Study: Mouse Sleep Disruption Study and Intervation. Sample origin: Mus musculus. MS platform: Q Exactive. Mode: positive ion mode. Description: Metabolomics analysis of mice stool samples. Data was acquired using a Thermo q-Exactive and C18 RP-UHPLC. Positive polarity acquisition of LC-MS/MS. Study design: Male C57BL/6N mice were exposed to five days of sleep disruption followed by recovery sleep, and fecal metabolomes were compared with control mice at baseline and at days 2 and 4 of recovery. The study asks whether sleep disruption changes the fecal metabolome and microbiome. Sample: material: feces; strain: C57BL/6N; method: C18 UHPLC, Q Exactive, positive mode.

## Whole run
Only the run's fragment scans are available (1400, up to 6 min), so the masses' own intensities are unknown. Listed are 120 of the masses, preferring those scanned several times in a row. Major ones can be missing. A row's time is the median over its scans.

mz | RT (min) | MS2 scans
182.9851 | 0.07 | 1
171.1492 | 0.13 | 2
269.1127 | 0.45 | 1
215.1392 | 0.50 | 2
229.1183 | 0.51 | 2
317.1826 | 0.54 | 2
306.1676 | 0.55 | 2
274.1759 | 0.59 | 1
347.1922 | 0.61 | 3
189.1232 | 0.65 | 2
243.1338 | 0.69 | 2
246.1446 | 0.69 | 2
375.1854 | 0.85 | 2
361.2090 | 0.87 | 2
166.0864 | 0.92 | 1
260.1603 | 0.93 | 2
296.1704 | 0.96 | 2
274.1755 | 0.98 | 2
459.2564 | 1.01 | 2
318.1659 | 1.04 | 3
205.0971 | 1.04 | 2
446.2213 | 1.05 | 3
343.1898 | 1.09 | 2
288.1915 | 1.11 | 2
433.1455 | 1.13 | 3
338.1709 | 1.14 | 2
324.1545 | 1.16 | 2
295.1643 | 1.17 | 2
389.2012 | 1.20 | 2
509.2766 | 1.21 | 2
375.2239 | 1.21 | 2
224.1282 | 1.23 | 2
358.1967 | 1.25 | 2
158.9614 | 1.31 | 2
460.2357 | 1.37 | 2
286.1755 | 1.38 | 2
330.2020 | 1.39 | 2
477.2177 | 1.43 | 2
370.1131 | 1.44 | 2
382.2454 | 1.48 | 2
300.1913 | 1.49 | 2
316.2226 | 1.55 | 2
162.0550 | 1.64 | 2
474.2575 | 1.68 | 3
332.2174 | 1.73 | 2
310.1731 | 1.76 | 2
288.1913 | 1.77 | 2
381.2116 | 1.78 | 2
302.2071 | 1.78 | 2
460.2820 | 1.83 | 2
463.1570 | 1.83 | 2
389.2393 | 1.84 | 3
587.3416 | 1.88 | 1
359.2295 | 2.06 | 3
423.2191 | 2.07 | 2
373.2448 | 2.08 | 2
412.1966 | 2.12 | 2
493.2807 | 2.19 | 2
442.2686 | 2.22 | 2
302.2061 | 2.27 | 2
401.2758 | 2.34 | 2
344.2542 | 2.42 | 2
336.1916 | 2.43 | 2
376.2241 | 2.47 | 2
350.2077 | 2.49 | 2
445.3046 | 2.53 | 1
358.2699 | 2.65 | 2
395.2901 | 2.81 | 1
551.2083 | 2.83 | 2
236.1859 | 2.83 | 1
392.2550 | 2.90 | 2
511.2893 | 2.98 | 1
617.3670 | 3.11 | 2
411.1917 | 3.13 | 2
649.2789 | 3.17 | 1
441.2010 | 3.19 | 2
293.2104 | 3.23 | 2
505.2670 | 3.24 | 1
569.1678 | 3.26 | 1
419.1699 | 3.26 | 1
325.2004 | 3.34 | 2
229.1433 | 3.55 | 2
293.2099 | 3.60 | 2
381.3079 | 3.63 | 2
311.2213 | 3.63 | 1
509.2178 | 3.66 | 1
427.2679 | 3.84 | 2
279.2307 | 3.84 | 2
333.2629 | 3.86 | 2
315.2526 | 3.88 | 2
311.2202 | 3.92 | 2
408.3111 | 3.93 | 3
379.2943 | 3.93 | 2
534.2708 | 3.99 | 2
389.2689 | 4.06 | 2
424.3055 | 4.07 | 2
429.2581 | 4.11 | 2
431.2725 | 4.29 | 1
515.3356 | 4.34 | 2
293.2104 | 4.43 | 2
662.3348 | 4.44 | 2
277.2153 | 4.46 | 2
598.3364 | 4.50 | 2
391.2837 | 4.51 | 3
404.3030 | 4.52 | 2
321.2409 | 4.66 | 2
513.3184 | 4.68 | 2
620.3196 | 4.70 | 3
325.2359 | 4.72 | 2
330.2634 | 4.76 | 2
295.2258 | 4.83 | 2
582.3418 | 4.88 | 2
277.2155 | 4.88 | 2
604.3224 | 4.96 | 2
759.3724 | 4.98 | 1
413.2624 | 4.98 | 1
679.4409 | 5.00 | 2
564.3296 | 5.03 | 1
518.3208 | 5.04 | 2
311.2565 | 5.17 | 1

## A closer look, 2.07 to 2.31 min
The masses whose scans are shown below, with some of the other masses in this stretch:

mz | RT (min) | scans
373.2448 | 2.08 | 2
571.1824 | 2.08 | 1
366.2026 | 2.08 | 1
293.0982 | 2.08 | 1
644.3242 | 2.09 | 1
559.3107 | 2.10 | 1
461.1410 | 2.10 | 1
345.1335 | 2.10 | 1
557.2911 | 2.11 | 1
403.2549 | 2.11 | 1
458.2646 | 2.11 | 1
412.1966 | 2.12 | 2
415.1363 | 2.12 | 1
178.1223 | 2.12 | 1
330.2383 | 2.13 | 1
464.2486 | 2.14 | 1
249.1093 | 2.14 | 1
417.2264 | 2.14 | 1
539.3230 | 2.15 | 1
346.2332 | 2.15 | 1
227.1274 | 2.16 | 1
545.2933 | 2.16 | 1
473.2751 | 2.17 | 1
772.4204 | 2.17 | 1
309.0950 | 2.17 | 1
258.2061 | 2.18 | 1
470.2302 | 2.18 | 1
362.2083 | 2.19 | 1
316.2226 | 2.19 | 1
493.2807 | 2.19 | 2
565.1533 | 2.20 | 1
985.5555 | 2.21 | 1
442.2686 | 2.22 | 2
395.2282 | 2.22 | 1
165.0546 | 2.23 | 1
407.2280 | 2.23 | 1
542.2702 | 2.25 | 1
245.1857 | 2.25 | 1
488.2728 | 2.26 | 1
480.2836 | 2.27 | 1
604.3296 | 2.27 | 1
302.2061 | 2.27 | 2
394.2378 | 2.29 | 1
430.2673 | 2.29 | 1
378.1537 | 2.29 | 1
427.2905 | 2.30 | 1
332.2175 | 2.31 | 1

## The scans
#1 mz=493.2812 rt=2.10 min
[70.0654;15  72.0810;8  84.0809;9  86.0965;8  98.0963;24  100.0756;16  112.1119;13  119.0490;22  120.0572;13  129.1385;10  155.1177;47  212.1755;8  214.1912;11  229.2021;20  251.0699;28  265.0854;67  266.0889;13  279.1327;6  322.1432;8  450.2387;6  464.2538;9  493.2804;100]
Tentatively O=C1C2c3cc(ccc3OC2c2ccc(O)cc2)C2CC(O)=NCCCN1CCCCNCCCN2 or a related isomer (C28H36N4O4, [M+H]+). Estimated probability 0.51.
Chance of each structure for C28H36N4O4 [M+H]+:
- 0.35 O=C1C2c3cc(ccc3OC2c2ccc(O)cc2)C2CC(O)=NCCCN1CCCCNCCCN2
- 0.12 O=C1CC2NCCCNCCCCN(CCCN1)C(=O)C=Cc1ccc(O)c(c1)Oc1ccc2cc1
- 0.11 O=C1CC2NCCCNCCCCN(CCCN1)C(=O)C1c3c(cccc32)OC1c1ccc(O)cc1
- 0.06 O=C1CC2NCCCCNCCCN(CCCN1)C(=O)C1c3cc2ccc3OC1c1ccc(O)cc1
- 0.36 something else
Peak formulas, by exact mass:
- 70.0654 = C4H8N+
- 72.0810 = C4H10N+
- 84.0809 = C5H10N+
- 86.0965 = C5H12N+
- 98.0963 = C6H12N+
- 100.0756 = C5H10NO+
- 112.1119 = C7H14N+
- 119.0490 = C8H7O+
- 120.0572 = C8H8O+•
- 129.1385 = C7H17N2+
- 155.1177 = C8H15N2O+
- 212.1755 = C11H22N3O+
- 214.1912 = C11H24N3O+
- 229.2021 = C11H25N4O+
- 251.0699 = C16H11O3+
- 265.0854 = C17H13O3+
- 279.1327 = C14H19N2O4+
- 322.1432 = C20H20NO3+
- 450.2387 = C26H32N3O4+
- 464.2538 = C27H34N3O4+
- 493.2804 = precursor

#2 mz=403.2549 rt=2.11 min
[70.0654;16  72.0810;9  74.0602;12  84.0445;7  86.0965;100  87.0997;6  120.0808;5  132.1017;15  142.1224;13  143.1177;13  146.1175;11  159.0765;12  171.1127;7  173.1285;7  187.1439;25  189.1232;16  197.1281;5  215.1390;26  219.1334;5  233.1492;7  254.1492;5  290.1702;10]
Likely formula C18H34N4O6 ([M+H]+, ion C18H35N4O6+). This scan alone may not settle the call. Estimated probability 0.92.
Peak formulas, by exact mass:
- 70.0654 = C4H8N+
- 72.0810 = C4H10N+
- 74.0602 = C3H8NO+
- 84.0445 = C4H6NO+
- 86.0965 = C5H12N+
- 120.0808 = C8H10N+
- 132.1017 = C6H14NO2+
- 142.1224 = C8H16NO+
- 143.1177 = C7H15N2O+
- 146.1175 = C7H16NO2+
- 159.0765 = C6H11N2O3+
- 171.1127 = C8H15N2O2+
- 173.1285 = C8H17N2O2+
- 187.1439 = C9H19N2O2+
- 189.1232 = C8H17N2O3+
- 197.1281 = C10H17N2O2+
- 215.1390 = C10H19N2O3+
- 219.1334 = C9H19N2O4+
- 233.1492 = C10H21N2O4+
- 254.1492 = C12H20N3O3+
- 290.1702 = C12H24N3O5+

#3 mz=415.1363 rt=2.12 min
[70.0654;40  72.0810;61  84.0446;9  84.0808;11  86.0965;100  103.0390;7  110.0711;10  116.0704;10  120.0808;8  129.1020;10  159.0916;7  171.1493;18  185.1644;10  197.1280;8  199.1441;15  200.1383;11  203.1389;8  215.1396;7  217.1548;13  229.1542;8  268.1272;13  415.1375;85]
Small ions: 159.0916 C10H11N2+, 120.0808 C8H10N+, 116.0704 C5H10NO2+, 103.0390 C4H7O3+, 86.0965 C5H12N+, 84.0808 C5H10N+, 84.0446 C4H6NO+, 72.0810 C4H10N+, 70.0654 C4H8N+. Commonly read as 86.0965 (leucine or isoleucine immonium), 70.0654 (proline immonium), though other structures fit. No confident formula. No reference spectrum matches.

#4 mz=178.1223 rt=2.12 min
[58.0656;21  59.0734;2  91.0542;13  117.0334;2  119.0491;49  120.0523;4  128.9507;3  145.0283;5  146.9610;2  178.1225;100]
[M]+ of C11H16NO, probably trimethyl(phenacyl)azanium, C[N+](C)(C)CC(=O)c1ccccc1. This scan alone may not settle the call. Estimated probability 0.72.
Chance of each structure for C11H16NO [M]+:
- 0.72 trimethyl(phenacyl)azanium, C[N+](C)(C)CC(=O)c1ccccc1
- 0.28 something else
Peak formulas, by exact mass:
- 58.0656 = C3H8N+ dimethyliminium
- 91.0542 = C7H7+
- 119.0491 = C8H7O+
- 178.1225 = precursor

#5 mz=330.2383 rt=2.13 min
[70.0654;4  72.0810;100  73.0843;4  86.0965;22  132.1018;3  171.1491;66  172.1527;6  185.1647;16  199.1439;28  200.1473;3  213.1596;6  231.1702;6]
Likely formula C16H31N3O4 ([M+H]+, ion C16H32N3O4+). Estimated probability 0.99.
Chance of each structure for C16H31N3O4 [M+H]+:
- 0.29 Val-Val-Leu, CC(C)CC(NC(=O)C(NC(=O)C(N)C(C)C)C(C)C)C(=O)O
- 0.18 Val-Val-Ile, CCC(C)C(NC(=O)C(NC(=O)C(N)C(C)C)C(C)C)C(=O)O
- 0.53 something else
Peak formulas, by exact mass:
- 72.0810 = C4H10N+
- 86.0965 = C5H12N+
- 171.1491 = C9H19N2O+
- 185.1647 = C10H21N2O+
- 199.1439 = C10H19N2O2+
- 213.1596 = C11H21N2O2+
- 231.1702 = C11H23N2O3+

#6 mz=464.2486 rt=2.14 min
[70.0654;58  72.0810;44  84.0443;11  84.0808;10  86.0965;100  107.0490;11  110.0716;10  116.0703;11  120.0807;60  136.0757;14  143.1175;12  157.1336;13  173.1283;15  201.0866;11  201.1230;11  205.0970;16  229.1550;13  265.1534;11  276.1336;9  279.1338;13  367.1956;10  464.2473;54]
Likely formula C20H35N5O6 ([M+Na]+, ion C20H35N5NaO6+). Another ion of the same compound would help confirm this. Estimated probability 0.81.
Peak formulas, by exact mass:
- 70.0654 = C4H8N+
- 72.0810 = C4H10N+
- 84.0443 = C4H6NO+
- 84.0808 = C5H10N+
- 86.0965 = C5H12N+
- 107.0490 = C7H7O+
- 110.0716 = C5H8N3+
- 116.0703 = C5H10NO2+
- 120.0807 = C8H10N+
- 136.0757 = C8H10NO+
- 143.1175 = C7H15N2O+
- 157.1336 = C8H17N2O+
- 173.1283 = C8H17N2O2+
- 201.0866 = C8H13N2O4+
- 201.1230 = C9H17N2O3+
- 205.0970 = C11H13N2O2+
- 464.2473 = precursor

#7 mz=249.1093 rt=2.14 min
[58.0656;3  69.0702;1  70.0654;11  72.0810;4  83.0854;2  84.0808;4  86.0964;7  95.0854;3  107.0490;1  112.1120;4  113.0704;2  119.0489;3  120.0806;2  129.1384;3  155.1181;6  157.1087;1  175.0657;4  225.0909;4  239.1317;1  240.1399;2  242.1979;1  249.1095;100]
Small ions: 129.1384 C7H17N2+, 120.0806 C8H10N+, 113.0704 C5H9N2O+, 112.1120 C7H14N+, 95.0854 C7H11+, 86.0964 C5H12N+, 84.0808 C5H10N+, 83.0854 C6H11+, 72.0810 C4H10N+, 70.0654 C4H8N+, 69.0702 C5H9+, 58.0656 C3H8N+. Commonly read as 120.0806 (phenylalanine immonium), 86.0964 (leucine or isoleucine immonium), 84.0808 (lysine or pipecolate immonium), though other structures fit. No confident formula. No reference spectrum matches.

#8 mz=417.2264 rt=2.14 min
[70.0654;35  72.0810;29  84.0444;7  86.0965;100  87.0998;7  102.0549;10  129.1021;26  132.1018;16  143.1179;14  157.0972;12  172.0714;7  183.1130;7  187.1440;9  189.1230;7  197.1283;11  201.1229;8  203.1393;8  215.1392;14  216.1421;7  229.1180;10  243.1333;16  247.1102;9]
Small ions: 102.0549 C4H8NO2+, 86.0965 C5H12N+, 84.0444 C4H6NO+, 72.0810 C4H10N+, 70.0654 C4H8N+. Commonly read as 86.0965 (leucine or isoleucine immonium), 70.0654 (proline immonium), though other structures fit. No confident formula. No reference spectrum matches.

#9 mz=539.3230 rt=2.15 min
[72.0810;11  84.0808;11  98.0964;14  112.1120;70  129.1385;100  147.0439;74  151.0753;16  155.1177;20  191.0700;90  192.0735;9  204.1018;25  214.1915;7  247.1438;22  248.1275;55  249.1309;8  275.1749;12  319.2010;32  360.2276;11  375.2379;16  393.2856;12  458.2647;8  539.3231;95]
Likely formula C30H42N4O5 ([M+H]+, ion C30H43N4O5+). Estimated probability 0.81.
Chance of each structure for C30H42N4O5 [M+H]+:
- 0.11 COc1ccc(C=CC(=O)N2CCCCNCCCNC(c3ccc(O)cc3)CC(=O)NCCC2)cc1OC (in silico)
- 0.89 something else
Peak formulas, by exact mass:
- 72.0810 = C4H10N+
- 84.0808 = C5H10N+
- 98.0964 = C6H12N+
- 112.1120 = C7H14N+
- 129.1385 = C7H17N2+
- 147.0439 = C9H7O2+
- 151.0753 = C9H11O2+
- 155.1177 = C8H15N2O+
- 191.0700 = C11H11O3+
- 204.1018 = C12H14NO2+
- 214.1915 = C11H24N3O+
- 247.1438 = C14H19N2O2+
- 248.1275 = C14H18NO3+
- 275.1749 = C16H23N2O2+
- 319.2010 = C18H27N2O3+
- 360.2276 = C20H30N3O3+
- 375.2379 = C20H31N4O3+
- 393.2856 = C21H37N4O3+
- 458.2647 = C25H36N3O5+
- 539.3231 = precursor

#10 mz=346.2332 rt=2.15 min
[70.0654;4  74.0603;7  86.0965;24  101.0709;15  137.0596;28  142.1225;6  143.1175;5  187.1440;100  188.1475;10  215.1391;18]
Likely formula C16H31N3O5 ([M+H]+, ion C16H32N3O5+). Estimated probability 0.96. Likely class: Polypeptides.
Chance of each structure for C16H31N3O5 [M+H]+:
- 0.18 Thr-Ile-Ile, CCC(C)C(NC(=O)C(NC(=O)C(N)C(C)O)C(C)CC)C(=O)O
- 0.05 Thr-Leu-Ile, CCC(C)C(NC(=O)C(CC(C)C)NC(=O)C(N)C(C)O)C(=O)O
- 0.04 Thr-Ile-Leu, CCC(C)C(NC(=O)C(N)C(C)O)C(=O)NC(CC(C)C)C(=O)O
- 0.73 something else
Peak formulas, by exact mass:
- 74.0603 = C3H8NO+
- 86.0965 = C5H12N+
- 101.0709 = C4H9N2O+
- 137.0596 = C8H9O2+
- 142.1225 = C8H16NO+
- 143.1175 = C7H15N2O+
- 187.1440 = C9H19N2O2+
- 215.1391 = C10H19N2O3+

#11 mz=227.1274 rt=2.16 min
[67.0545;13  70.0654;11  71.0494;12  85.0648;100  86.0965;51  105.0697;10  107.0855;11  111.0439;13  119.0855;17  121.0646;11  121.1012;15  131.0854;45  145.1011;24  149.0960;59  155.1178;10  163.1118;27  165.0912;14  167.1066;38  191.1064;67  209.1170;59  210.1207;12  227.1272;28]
Neutral losses: H2O to 209.1170, 2 H2O to 191.1064, C2H4O2 to 167.1066, CH2O2 + H2O to 163.1118. Small ions: 121.1012 C9H13+, 119.0855 C9H11+, 107.0855 C8H11+, 105.0697 C8H9+, 86.0965 C5H12N+, 70.0654 C4H8N+, 67.0545 C5H7+. Commonly read as 86.0965 (leucine or isoleucine immonium), though other structures fit. No confident formula. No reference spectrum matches.

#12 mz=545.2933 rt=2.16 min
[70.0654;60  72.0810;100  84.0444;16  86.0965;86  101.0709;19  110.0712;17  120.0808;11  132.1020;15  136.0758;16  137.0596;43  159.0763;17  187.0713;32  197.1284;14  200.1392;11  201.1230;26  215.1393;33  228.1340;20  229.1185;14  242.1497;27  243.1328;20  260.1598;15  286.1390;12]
Likely formula C23H40N6O9 ([M+H]+, ion C23H41N6O9+). This scan alone may not settle the call. Estimated probability 0.82.
Peak formulas, by exact mass:
- 70.0654 = C4H8N+
- 72.0810 = C4H10N+
- 84.0444 = C4H6NO+
- 86.0965 = C5H12N+
- 101.0709 = C4H9N2O+
- 110.0712 = C5H8N3+
- 120.0808 = C8H10N+
- 132.1020 = C6H14NO2+
- 136.0758 = C8H10NO+
- 137.0596 = C8H9O2+
- 159.0763 = C6H11N2O3+
- 197.1284 = C10H17N2O2+
- 200.1392 = C9H18N3O2+
- 201.1230 = C9H17N2O3+
- 215.1393 = C10H19N2O3+
- 228.1340 = C10H18N3O3+
- 242.1497 = C11H20N3O3+
- 243.1328 = C11H19N2O4+
- 260.1598 = C11H22N3O4+
- 286.1390 = C12H20N3O5+

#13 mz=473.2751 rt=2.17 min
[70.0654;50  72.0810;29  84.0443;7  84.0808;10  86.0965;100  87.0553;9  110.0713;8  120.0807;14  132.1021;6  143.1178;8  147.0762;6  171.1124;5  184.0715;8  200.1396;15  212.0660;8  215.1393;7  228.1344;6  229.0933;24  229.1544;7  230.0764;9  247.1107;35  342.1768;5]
Small ions: 147.0762 C5H11N2O3+, 120.0807 C8H10N+, 87.0553 C3H7N2O+, 86.0965 C5H12N+, 84.0808 C5H10N+, 84.0443 C4H6NO+, 72.0810 C4H10N+, 70.0654 C4H8N+. Commonly read as 70.0654 (proline immonium), though other structures fit. No confident formula. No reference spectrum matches.

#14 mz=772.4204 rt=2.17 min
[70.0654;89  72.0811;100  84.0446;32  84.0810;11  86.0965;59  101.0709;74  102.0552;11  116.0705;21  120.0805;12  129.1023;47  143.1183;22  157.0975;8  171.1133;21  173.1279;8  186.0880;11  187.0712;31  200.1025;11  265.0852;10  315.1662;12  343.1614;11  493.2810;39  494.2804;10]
Small ions: 143.1183 C7H15N2O+, 120.0805 C8H10N+, 116.0705 C5H10NO2+, 102.0552 C4H8NO2+, 101.0709 C4H9N2O+, 86.0965 C5H12N+, 84.0810 C5H10N+, 84.0446 C4H6NO+, 72.0811 C4H10N+, 70.0654 C4H8N+. Commonly read as 86.0965 (leucine or isoleucine immonium), 84.0446 (glutamate or glutamine fragment), 70.0654 (proline immonium), though other structures fit. No confident formula. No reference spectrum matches.

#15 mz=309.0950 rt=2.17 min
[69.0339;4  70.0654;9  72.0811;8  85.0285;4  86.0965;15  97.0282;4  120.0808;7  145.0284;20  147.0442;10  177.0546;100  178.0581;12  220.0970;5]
Neutral losses: C5H8O4 to 177.0546. Small ions: 120.0808 C8H10N+, 86.0965 C5H12N+, 72.0811 C4H10N+, 70.0654 C4H8N+. No confident formula. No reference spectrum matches.

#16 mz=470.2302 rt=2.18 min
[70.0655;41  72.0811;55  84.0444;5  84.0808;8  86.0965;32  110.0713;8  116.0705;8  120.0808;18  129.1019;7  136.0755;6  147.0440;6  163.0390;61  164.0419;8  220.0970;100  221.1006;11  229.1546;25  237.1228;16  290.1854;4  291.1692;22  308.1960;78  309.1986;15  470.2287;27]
Tentatively NCCCCN(CCCNC(=O)C=Cc1ccc(O)c(O)c1)C(=O)C=Cc1ccc(O)c(O)c1 or a related isomer (C25H31N3O6, [M+H]+). Estimated probability 0.52.
Chance of each structure for C25H31N3O6 [M+H]+:
- 0.11 NCCCCN(CCCNC(=O)C=Cc1ccc(O)c(O)c1)C(=O)C=Cc1ccc(O)c(O)c1
- 0.04 NCCCCNCCCN(C(=O)C=Cc1ccc(O)c(O)c1)C(=O)C=Cc1ccc(O)c(O)c1
- 0.03 NCCCN(CCCCNC(=O)C=Cc1ccc(O)c(O)c1)C(=O)C=Cc1ccc(O)c(O)c1
- 0.82 something else
Peak formulas, by exact mass:
- 70.0655 = C4H8N+
- 72.0811 = C4H10N+
- 84.0444 = C4H6NO+
- 84.0808 = C5H10N+
- 86.0965 = C5H12N+
- 110.0713 = C5H8N3+
- 116.0705 = C5H10NO2+
- 120.0808 = C8H10N+
- 129.1019 = C6H13N2O+
- 136.0755 = C8H10NO+
- 147.0440 = C9H7O2+
- 163.0390 = C9H7O3+
- 220.0970 = C12H14NO3+
- 229.1546 = C11H21N2O3+
- 237.1228 = C12H17N2O3+
- 290.1854 = C16H24N3O2+
- 291.1692 = C16H23N2O3+
- 308.1960 = C16H26N3O3+
- 470.2287 = precursor

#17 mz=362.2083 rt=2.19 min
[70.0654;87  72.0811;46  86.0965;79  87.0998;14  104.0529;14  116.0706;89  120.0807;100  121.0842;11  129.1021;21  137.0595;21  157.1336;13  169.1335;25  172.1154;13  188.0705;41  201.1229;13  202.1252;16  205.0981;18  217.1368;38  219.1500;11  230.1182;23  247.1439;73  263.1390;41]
Likely formula C19H27N3O4 ([M+H]+, ion C19H28N3O4+). Estimated probability 0.76.
Peak formulas, by exact mass:
- 70.0654 = C4H8N+
- 72.0811 = C4H10N+
- 86.0965 = C5H12N+
- 116.0706 = C5H10NO2+
- 120.0807 = C8H10N+
- 129.1021 = C6H13N2O+
- 137.0595 = C8H9O2+
- 157.1336 = C8H17N2O+
- 169.1335 = C9H17N2O+
- 188.0705 = C11H10NO2+
- 201.1229 = C9H17N2O3+
- 205.0981 = C11H13N2O2+
- 219.1500 = C13H19N2O+
- 230.1182 = C14H16NO2+
- 247.1439 = C14H19N2O2+
- 263.1390 = C14H19N2O3+

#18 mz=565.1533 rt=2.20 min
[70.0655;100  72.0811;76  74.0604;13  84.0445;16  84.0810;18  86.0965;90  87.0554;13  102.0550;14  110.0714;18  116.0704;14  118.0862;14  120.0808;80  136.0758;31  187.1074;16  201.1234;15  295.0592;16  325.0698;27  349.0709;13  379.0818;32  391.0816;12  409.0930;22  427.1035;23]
Small ions: 120.0808 C8H10N+, 118.0862 C5H12NO2+, 116.0704 C5H10NO2+, 102.0550 C4H8NO2+, 87.0554 C3H7N2O+, 86.0965 C5H12N+, 84.0810 C5H10N+, 84.0445 C4H6NO+, 74.0604 C3H8NO+, 72.0811 C4H10N+, 70.0655 C4H8N+. Commonly read as 120.0808 (phenylalanine immonium), 86.0965 (leucine or isoleucine immonium), 84.0810 (lysine or pipecolate immonium), though other structures fit. No confident formula. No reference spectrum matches.

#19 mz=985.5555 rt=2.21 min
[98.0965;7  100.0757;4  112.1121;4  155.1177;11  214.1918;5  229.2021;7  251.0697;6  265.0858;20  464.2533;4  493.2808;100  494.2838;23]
Appears at about the same time as scan 1, and the two masses fit one molecule, C28H36N4O4, as [M+H]+ there and [2M+H]+ here. The ion is then C56H73N8O8+.
Peak formulas, by exact mass:
- 98.0965 = C6H12N+
- 100.0757 = C5H10NO+
- 155.1177 = C8H15N2O+
- 214.1918 = C11H24N3O+
- 229.2021 = C11H25N4O+
- 251.0697 = C16H11O3+

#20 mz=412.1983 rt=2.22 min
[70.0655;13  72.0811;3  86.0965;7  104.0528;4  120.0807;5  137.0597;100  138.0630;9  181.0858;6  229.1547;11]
Likely formula C20H26O8 ([M+NH4]+, ion C20H30NO8+). This scan alone may not settle the call. Estimated probability 0.73.
Peak formulas, by exact mass:
- 137.0597 = C8H9O2+
- 181.0858 = C10H13O3+

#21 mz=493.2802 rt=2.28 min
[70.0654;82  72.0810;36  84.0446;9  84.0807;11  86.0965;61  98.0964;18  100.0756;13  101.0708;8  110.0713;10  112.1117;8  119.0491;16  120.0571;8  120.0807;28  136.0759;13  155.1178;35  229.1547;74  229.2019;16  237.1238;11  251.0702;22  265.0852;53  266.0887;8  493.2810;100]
Tentatively O=C1C2c3cc(ccc3OC2c2ccc(O)cc2)C2CC(O)=NCCCN1CCCCNCCCN2 or a related isomer (C28H36N4O4, [M+H]+). Estimated probability 0.51. Likely class: 2-arylbenzofuran flavonoids. This scan alone may not settle the call.
Chance of each structure for C28H36N4O4 [M+H]+:
- 0.30 O=C1C2c3cc(ccc3OC2c2ccc(O)cc2)C2CC(O)=NCCCN1CCCCNCCCN2
- 0.07 O=C1CC2NCCCCNCCCN(CCCN1)C(=O)C1c3cc2ccc3OC1c1ccc(O)cc1
- 0.06 O=C1CC2NCCCNCCCCN(CCCN1)C(=O)C=Cc1ccc(O)c(c1)Oc1ccc2cc1
- 0.05 O=C1CC2NCCCNCCCCN(CCCN1)C(=O)C1c3c(cccc32)OC1c1ccc(O)cc1
- 0.52 something else
Peak formulas, by exact mass:
- 70.0654 = C4H8N+
- 72.0810 = C4H10N+
- 84.0446 = C4H6NO+
- 84.0807 = C5H10N+
- 86.0965 = C5H12N+
- 98.0964 = C6H12N+
- 100.0756 = C5H10NO+
- 101.0708 = C4H9N2O+
- 110.0713 = C5H8N3+
- 112.1117 = C7H14N+
- 119.0491 = C8H7O+
- 120.0807 = C8H10N+
- 136.0759 = C8H10NO+
- 155.1178 = C8H15N2O+
- 229.1547 = C11H21N2O3+
- 229.2019 = C11H25N4O+
- 237.1238 = C12H17N2O3+
- 251.0702 = C16H11O3+
- 265.0852 = C17H13O3+
- 493.2810 = precursor

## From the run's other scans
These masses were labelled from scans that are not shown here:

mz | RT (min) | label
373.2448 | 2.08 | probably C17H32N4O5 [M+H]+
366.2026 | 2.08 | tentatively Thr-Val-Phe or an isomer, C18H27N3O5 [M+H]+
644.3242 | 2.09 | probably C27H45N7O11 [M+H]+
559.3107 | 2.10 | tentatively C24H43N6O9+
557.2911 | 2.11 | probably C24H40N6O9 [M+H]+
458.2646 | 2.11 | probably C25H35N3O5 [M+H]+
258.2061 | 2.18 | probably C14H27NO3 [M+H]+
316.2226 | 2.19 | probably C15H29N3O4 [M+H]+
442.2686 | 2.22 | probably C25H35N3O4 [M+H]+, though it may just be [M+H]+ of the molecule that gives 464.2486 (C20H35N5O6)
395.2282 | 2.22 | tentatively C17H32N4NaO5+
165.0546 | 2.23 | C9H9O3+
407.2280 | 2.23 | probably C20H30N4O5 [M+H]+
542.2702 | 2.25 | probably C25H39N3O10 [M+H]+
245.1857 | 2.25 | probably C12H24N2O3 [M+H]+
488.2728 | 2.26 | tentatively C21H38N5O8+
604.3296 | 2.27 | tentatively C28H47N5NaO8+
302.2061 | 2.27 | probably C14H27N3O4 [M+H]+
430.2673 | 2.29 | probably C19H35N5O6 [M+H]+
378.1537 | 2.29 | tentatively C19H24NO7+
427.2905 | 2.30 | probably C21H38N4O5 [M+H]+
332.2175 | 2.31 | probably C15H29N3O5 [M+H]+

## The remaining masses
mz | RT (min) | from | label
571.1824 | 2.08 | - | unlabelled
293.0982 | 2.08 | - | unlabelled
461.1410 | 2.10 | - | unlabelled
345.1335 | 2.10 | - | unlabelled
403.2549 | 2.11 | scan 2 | probably C18H34N4O6 [M+H]+
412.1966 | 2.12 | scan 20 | probably C20H26O8 [M+NH4]+
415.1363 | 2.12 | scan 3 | unlabelled
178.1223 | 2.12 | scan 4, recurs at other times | likely trimethyl(phenacyl)azanium, C11H16NO [M]+ (perhaps background, or a peak's tail)
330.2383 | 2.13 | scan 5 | probably C16H31N3O4 [M+H]+
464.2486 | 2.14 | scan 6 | probably C20H35N5O6 [M+Na]+
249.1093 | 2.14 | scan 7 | unlabelled
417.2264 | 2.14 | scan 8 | unlabelled
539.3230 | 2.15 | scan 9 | probably C30H42N4O5 [M+H]+
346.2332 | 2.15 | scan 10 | probably C16H31N3O5 [M+H]+
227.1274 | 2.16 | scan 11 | unlabelled
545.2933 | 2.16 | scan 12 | probably C23H40N6O9 [M+H]+
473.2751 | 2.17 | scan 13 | unlabelled
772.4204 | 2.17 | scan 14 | unlabelled
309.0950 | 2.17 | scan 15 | unlabelled
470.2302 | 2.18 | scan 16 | tentatively NCCCCN(CCCNC(=O)C=Cc1ccc(O)c(O)c1)C(=O)C=Cc1ccc(O)c(O)c1 or an isomer, C25H31N3O6 [M+H]+
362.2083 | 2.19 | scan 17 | probably C19H27N3O4 [M+H]+
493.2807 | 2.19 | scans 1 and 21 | tentatively O=C1C2c3cc(ccc3OC2c2ccc(O)cc2)C2CC(O)=NCCCN1CCCCNCCCN2 or an isomer, C28H36N4O4 [M+H]+
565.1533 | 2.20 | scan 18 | unlabelled
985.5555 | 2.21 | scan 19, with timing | probably [2M+H]+ of the molecule that gives 493.2807 (C28H36N4O4)
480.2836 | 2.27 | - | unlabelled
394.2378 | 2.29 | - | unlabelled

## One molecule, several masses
- At 2.19 min, 2 masses probably come from one molecule, tentatively O=C1C2c3cc(ccc3OC2c2ccc(O)cc2)C2CC(O)=NCCCN1CCCCNCCCN2 or an isomer (C28H36N4O4): 493.2807 [M+H]+ and 985.5555 [2M+H]+.